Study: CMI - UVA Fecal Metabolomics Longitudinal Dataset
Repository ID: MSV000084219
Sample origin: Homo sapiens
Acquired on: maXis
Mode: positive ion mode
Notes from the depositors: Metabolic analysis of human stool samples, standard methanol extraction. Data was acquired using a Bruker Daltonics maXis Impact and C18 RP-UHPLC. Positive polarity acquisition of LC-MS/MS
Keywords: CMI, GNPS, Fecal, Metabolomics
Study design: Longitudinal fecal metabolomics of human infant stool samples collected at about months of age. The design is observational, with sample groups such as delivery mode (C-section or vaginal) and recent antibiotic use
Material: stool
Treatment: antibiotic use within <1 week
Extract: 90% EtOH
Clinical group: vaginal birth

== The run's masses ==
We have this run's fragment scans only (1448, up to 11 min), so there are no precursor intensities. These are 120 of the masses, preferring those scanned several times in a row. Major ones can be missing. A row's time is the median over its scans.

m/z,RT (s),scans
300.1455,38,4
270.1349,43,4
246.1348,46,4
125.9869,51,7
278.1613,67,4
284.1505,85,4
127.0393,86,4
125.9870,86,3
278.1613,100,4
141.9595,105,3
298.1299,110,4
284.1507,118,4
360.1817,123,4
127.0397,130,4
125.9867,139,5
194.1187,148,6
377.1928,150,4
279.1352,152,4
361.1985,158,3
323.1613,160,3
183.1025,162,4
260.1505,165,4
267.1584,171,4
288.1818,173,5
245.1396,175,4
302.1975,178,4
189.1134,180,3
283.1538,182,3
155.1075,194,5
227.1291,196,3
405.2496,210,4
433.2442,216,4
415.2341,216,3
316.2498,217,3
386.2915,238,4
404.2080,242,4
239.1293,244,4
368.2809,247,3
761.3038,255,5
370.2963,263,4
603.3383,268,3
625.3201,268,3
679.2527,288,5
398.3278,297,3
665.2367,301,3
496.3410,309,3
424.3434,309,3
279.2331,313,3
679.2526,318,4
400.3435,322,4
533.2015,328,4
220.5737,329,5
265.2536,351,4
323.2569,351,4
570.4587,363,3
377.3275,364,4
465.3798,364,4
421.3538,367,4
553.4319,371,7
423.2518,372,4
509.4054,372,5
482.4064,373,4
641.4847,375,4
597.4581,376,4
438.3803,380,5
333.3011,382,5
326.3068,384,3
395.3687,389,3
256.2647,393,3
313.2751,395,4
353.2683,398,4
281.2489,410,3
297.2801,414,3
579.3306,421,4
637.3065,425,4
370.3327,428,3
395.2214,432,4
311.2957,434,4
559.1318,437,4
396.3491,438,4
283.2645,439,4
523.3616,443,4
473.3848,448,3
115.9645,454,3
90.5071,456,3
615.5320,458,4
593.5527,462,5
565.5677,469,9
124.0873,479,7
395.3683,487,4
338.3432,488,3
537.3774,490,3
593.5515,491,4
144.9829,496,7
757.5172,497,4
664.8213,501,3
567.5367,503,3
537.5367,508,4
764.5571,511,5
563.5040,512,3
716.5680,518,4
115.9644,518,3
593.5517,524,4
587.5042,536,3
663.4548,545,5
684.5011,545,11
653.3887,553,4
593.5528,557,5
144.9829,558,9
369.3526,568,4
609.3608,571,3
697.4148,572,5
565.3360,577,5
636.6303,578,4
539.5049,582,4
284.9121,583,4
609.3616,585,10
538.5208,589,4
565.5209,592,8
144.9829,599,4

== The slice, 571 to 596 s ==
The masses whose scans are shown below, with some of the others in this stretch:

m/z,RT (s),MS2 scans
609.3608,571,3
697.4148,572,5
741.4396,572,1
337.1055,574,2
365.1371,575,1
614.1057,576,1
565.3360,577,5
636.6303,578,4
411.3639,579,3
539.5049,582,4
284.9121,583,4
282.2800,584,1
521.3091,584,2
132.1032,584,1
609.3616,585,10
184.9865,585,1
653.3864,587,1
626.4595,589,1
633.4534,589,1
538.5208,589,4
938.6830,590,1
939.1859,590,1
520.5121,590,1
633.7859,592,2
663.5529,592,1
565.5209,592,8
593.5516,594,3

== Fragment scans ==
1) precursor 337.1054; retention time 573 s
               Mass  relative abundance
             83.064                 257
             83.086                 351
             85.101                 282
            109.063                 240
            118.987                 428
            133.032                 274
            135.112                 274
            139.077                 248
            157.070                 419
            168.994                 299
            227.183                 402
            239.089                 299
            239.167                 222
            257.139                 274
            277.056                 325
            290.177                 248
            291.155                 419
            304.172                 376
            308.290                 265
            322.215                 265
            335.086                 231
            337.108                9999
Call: Tentative composition C18H18NaO5+. This scan alone may not settle the call.

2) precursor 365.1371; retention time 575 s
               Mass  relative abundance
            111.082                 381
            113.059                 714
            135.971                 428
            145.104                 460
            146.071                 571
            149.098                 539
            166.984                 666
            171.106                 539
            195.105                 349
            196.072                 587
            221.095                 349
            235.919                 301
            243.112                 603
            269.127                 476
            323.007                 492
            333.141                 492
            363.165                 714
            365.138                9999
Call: Tentative composition C20H22NaO5+. This scan alone may not settle the call.

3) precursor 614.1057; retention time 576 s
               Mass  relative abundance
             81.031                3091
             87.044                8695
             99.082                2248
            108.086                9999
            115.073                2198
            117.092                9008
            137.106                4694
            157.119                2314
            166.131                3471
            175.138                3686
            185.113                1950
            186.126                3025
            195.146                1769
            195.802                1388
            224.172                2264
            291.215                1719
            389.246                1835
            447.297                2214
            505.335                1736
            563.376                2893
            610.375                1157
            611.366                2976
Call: Fragments with one fitting formula: 117.092 C6H13O2+, 99.082 C6H11O+, 87.044 C4H7O2+.

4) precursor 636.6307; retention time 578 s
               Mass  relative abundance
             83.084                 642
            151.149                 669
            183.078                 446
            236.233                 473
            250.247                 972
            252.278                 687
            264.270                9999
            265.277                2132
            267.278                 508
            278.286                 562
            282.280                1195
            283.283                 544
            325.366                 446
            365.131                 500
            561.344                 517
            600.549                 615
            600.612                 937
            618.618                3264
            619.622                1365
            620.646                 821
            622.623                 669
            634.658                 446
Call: The fragments point to ceramide: Cer 18:1;O2/23:0, C41H81NO3, [M+H]+.
Peak formulas, by exact mass:
  618.618 C41H80NO2+ (loss of H2O)
  600.612 C41H78NO+ (loss of 2 H2O)
  282.280 C18H36NO+
  278.286 C19H36N+
  264.270 C18H34N+
  151.149 C11H19+

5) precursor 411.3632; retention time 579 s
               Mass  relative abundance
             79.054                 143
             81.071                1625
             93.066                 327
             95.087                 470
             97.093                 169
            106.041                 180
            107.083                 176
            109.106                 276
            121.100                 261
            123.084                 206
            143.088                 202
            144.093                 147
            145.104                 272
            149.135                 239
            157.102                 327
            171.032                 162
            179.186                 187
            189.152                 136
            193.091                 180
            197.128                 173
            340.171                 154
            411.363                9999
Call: Tentative composition C29H47O+. This scan alone may not settle the call.

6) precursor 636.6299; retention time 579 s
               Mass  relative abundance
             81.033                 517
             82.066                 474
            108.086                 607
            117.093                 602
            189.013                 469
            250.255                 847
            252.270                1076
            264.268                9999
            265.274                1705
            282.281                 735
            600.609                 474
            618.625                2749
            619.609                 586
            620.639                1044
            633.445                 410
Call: Lipid: Cer 18:1;O2/23:0 (C41H81NO3, [M+H]+).
Peak formulas, by exact mass:
  619.609 C41H79O3+ (loss of NH3)
  618.625 C41H80NO2+ (loss of H2O)
  600.609 C41H78NO+ (loss of 2 H2O)
  282.281 C18H36NO+
  264.268 C18H34N+
  252.270 C17H34N+
  250.255 C17H32N+
  117.093 C6H13O2+
  82.066 C5H8N+
  81.033 C5H5O+

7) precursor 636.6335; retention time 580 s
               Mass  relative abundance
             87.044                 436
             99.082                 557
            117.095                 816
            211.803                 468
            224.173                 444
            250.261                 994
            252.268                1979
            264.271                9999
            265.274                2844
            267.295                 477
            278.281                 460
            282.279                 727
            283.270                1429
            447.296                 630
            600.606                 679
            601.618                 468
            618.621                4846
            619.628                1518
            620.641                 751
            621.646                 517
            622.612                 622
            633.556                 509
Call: Fragments are those of a ceramide. Mass fits Cer 18:1;O2/23:0, C41H81NO3, as [M+H]+.
Peak formulas, by exact mass:
  622.612 C40H80NO3+ (loss of CH2)
  618.621 C41H80NO2+ (loss of H2O)
  600.606 C41H78NO+ (loss of 2 H2O)
  282.279 C18H36NO+
  264.271 C18H34N+
  252.268 C17H34N+
  99.082 C6H11O+
  87.044 C4H7O2+

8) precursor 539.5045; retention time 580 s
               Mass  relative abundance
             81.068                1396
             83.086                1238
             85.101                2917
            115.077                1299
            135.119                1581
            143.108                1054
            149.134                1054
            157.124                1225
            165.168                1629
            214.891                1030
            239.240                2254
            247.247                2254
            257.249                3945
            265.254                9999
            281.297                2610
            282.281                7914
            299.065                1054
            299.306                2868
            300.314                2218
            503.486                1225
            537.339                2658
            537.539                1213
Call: Composition C34H67O4+; not identified further.

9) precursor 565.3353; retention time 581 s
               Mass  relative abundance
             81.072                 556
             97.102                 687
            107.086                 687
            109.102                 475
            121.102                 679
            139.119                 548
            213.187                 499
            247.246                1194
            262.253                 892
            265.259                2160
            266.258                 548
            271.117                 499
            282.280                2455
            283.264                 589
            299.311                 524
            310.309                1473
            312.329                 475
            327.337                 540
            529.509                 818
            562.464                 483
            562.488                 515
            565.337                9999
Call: Fragments with one fitting formula: 121.102 C9H13+, 109.102 C8H13+, 107.086 C8H11+, 97.102 C7H13+.

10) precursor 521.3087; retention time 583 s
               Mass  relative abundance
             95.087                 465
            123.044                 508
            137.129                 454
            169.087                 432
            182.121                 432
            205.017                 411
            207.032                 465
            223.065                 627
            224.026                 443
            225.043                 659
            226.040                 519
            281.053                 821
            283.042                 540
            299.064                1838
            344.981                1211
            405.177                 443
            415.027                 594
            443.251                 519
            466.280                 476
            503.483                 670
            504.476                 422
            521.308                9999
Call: Fragments with one fitting formula: 95.087 C7H11+.

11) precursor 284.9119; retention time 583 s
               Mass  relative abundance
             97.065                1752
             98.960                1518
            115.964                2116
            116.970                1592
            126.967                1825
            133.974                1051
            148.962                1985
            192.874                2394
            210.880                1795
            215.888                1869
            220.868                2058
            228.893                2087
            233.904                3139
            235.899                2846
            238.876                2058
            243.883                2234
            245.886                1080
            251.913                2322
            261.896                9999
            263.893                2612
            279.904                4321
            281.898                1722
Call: Reads as inorganic or metal-containing ion. This scan alone may not settle the call. (p = 0.77)

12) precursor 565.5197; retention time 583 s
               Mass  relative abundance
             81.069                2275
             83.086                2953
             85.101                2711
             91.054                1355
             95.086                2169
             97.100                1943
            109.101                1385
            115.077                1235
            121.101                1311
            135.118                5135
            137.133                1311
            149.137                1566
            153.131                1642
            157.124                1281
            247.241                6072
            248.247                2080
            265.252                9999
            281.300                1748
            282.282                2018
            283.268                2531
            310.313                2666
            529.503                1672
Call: Composition C36H69O4+; not identified further. (p = 0.95). Likely class: Fatty Acyls.
Peak formulas, by exact mass:
  529.503 C36H65O2+ (loss of 2 H2O)
  265.252 C18H33O+
  247.241 C18H31+
  157.124 C9H17O2+
  137.133 C10H17+
  135.118 C10H15+
  121.101 C9H13+
  109.101 C8H13+
  97.100 C7H13+
  95.086 C7H11+
  91.054 C7H7+
  85.101 C6H13+
  83.086 C6H11+
  81.069 C6H9+

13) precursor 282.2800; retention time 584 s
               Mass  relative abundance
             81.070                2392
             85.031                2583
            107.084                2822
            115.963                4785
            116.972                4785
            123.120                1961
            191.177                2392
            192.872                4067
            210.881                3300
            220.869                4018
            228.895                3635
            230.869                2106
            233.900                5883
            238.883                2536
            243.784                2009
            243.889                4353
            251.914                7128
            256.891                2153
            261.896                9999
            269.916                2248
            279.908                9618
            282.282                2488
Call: Tentative composition C18H36NO+. Much of the strong signal is not assigned to this ion.

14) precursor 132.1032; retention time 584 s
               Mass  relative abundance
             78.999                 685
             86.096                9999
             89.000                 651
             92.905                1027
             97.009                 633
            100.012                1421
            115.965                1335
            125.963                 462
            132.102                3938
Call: [M+H]+ of C6H13NO2; a weak lead is Leucine, CC(C)CC(N)C(=O)O or something close to it. (p = 0.51). Likely class: Carboxylic acids and derivatives.
Peak formulas, by exact mass:
  132.102 C6H14NO2+ precursor
  86.096 C5H12N+ (loss of CH2O2)

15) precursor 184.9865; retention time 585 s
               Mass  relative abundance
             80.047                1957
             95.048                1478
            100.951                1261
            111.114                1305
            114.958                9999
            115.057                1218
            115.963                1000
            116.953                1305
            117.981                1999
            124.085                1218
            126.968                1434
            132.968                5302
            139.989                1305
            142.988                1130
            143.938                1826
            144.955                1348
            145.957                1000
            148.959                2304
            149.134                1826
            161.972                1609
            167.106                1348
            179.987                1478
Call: Reads as inorganic or metal-containing ion. This scan alone may not settle the call. (p = 0.78)

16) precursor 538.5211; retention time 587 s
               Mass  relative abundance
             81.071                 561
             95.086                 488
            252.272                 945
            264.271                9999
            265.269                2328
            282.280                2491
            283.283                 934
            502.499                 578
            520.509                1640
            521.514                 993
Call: Lipid: Cer 18:1;O2/16:0 (C34H67NO3, [M+H]+).
Peak formulas, by exact mass:
  520.509 C34H66NO2+ (loss of H2O)
  502.499 C34H64NO+ (loss of 2 H2O)
  282.280 C18H36NO+
  264.271 C18H34N+
  95.086 C7H11+
  81.071 C6H9+

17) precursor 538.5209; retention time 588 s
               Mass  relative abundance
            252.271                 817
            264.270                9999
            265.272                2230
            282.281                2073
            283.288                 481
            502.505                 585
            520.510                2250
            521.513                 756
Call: Lipid: Cer 18:1;O2/16:0 (C34H67NO3, [M+H]+). Double-bond positions are not determined.
Peak formulas, by exact mass:
  520.510 C34H66NO2+ (loss of H2O)
  282.281 C18H36NO+
  264.270 C18H34N+
  252.271 C17H34N+

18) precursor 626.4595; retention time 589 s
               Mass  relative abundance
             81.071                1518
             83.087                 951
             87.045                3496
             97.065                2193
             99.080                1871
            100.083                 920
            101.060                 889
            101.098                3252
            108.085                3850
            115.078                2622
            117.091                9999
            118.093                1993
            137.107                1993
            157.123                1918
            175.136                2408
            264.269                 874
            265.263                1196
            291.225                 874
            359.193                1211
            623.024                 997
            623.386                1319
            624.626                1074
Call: Fragments with one fitting formula: 87.045 C4H7O2+, 83.087 C6H11+, 81.071 C6H9+.

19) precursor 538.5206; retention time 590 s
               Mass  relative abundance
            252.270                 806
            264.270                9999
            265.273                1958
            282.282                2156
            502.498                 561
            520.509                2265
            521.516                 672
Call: Cer 18:1;O2/16:0, C34H67NO3, [M+H]+; ceramide by its class-specific fragments.
Peak formulas, by exact mass:
  520.509 C34H66NO2+ (loss of H2O)
  502.498 C34H64NO+ (loss of 2 H2O)
  282.282 C18H36NO+
  264.270 C18H34N+
  252.270 C17H34N+

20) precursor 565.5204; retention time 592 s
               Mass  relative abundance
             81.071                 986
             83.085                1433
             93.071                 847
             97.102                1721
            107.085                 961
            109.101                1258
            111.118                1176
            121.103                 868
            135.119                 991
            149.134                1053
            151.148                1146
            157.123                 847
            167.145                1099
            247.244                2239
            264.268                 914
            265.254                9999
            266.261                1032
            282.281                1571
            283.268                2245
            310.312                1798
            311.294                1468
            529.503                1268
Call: Composition C36H69O4+; not identified further. (p = 0.98).
Peak formulas, by exact mass:
  529.503 C36H65O2+ (loss of 2 H2O)
  311.294 C20H39O2+
  265.254 C18H33O+
  247.244 C18H31+
  167.145 C11H19O+
  157.123 C9H17O2+
  151.148 C11H19+
  149.134 C11H17+
  111.118 C8H15+
  109.101 C8H13+
  107.085 C8H11+
  97.102 C7H13+
  93.071 C7H9+
  83.085 C6H11+
  81.071 C6H9+

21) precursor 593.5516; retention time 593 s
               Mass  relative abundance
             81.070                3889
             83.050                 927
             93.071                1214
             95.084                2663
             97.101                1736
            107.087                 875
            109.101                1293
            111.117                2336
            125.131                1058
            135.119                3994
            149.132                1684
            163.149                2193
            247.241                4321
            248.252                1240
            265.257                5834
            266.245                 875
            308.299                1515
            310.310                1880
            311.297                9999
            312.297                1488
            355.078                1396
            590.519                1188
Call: Composition C38H73O4+; not identified further. (p = 0.99). Likely class: Fatty Acyls.
Peak formulas, by exact mass:
  311.297 C20H39O2+
  247.241 C18H31+
  163.149 C12H19+
  149.132 C11H17+
  135.119 C10H15+
  111.117 C8H15+
  109.101 C8H13+
  107.087 C8H11+
  97.101 C7H13+
  95.084 C7H11+
  93.071 C7H9+
  83.050 C5H7O+
  81.070 C6H9+

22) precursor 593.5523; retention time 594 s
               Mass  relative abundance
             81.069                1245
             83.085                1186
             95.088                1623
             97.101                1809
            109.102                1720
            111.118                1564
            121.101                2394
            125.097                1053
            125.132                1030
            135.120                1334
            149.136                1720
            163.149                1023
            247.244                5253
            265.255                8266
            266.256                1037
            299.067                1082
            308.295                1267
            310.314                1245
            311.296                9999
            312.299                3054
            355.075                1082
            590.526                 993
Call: Composition C38H73O4+; not identified further. (p = 0.99). Likely class: Fatty Acyls.
Peak formulas, by exact mass:
  311.296 C20H39O2+
  265.255 C18H33O+
  247.244 C18H31+
  163.149 C12H19+
  125.132 C9H17+
  125.097 C8H13O+
  121.101 C9H13+
  111.118 C8H15+
  109.102 C8H13+
  97.101 C7H13+
  83.085 C6H11+
  81.069 C6H9+

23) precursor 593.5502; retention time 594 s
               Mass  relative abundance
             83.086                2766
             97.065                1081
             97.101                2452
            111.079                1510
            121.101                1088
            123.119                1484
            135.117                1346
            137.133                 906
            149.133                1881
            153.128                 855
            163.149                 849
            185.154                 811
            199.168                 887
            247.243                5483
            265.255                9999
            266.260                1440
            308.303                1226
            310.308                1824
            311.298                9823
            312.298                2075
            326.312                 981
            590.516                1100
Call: Composition C38H73O4+; not identified further. (p = 0.99). Likely class: Fatty Acyls.
Peak formulas, by exact mass:
  311.298 C20H39O2+
  265.255 C18H33O+
  247.243 C18H31+
  199.168 C12H23O2+
  185.154 C11H21O2+
  163.149 C12H19+
  153.128 C10H17O+
  149.133 C11H17+
  137.133 C10H17+
  135.117 C10H15+
  121.101 C9H13+
  97.101 C7H13+
  97.065 C6H9O+
  83.086 C6H11+

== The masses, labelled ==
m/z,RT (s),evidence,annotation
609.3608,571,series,"likely an ethoxylated polymer, one of a series 44.026 Da apart in neutral mass"
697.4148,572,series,"likely an ethoxylated polymer, one of a series 44.026 Da apart in neutral mass"
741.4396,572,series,"likely an ethoxylated polymer, one of a series 44.026 Da apart in neutral mass"
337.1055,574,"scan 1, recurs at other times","tentatively C18H18NaO5+ (perhaps background, or a peak's tail)"
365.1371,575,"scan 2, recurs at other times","tentatively C20H22NaO5+ (perhaps background, or a peak's tail)"
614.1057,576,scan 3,unassigned
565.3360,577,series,"likely an ethoxylated polymer, one of a series 44.026 Da apart in neutral mass"
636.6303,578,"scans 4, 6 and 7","Cer 18:1;O2/23:0, C41H81NO3 [M+H]+"
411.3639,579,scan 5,tentatively C29H47O+
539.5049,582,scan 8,probably C34H67O4+
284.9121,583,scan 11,probably an inorganic or metal-containing ion
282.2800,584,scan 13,tentatively C18H36NO+ (the spectrum may be mixed)
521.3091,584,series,"likely an ethoxylated polymer, one of a series 44.026 Da apart in neutral mass"
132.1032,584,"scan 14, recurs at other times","tentatively Leucine or an isomer, C6H13NO2 [M+H]+ (perhaps background, or a peak's tail)"
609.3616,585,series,"likely an ethoxylated polymer, one of a series 44.026 Da apart in neutral mass"
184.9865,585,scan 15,probably an inorganic or metal-containing ion
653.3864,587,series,"likely an ethoxylated polymer, one of a series 44.026 Da apart in neutral mass"
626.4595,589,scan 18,unassigned
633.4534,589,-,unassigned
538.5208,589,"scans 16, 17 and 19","Cer 18:1;O2/16:0, C34H67NO3 [M+H]+"
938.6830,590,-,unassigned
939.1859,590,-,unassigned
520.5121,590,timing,probably [M+H-H2O]+ of the molecule that gives 538.5208 (Cer 18:1;O2/16:0)
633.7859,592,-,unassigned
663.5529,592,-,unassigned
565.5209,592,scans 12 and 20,C36H69O4+
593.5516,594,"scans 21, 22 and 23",C38H73O4+

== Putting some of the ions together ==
- At 589 s, 2 masses probably come from one molecule, Cer 18:1;O2/16:0 (C34H67NO3): 538.5208 [M+H]+ and 520.5121 [M+H-H2O]+.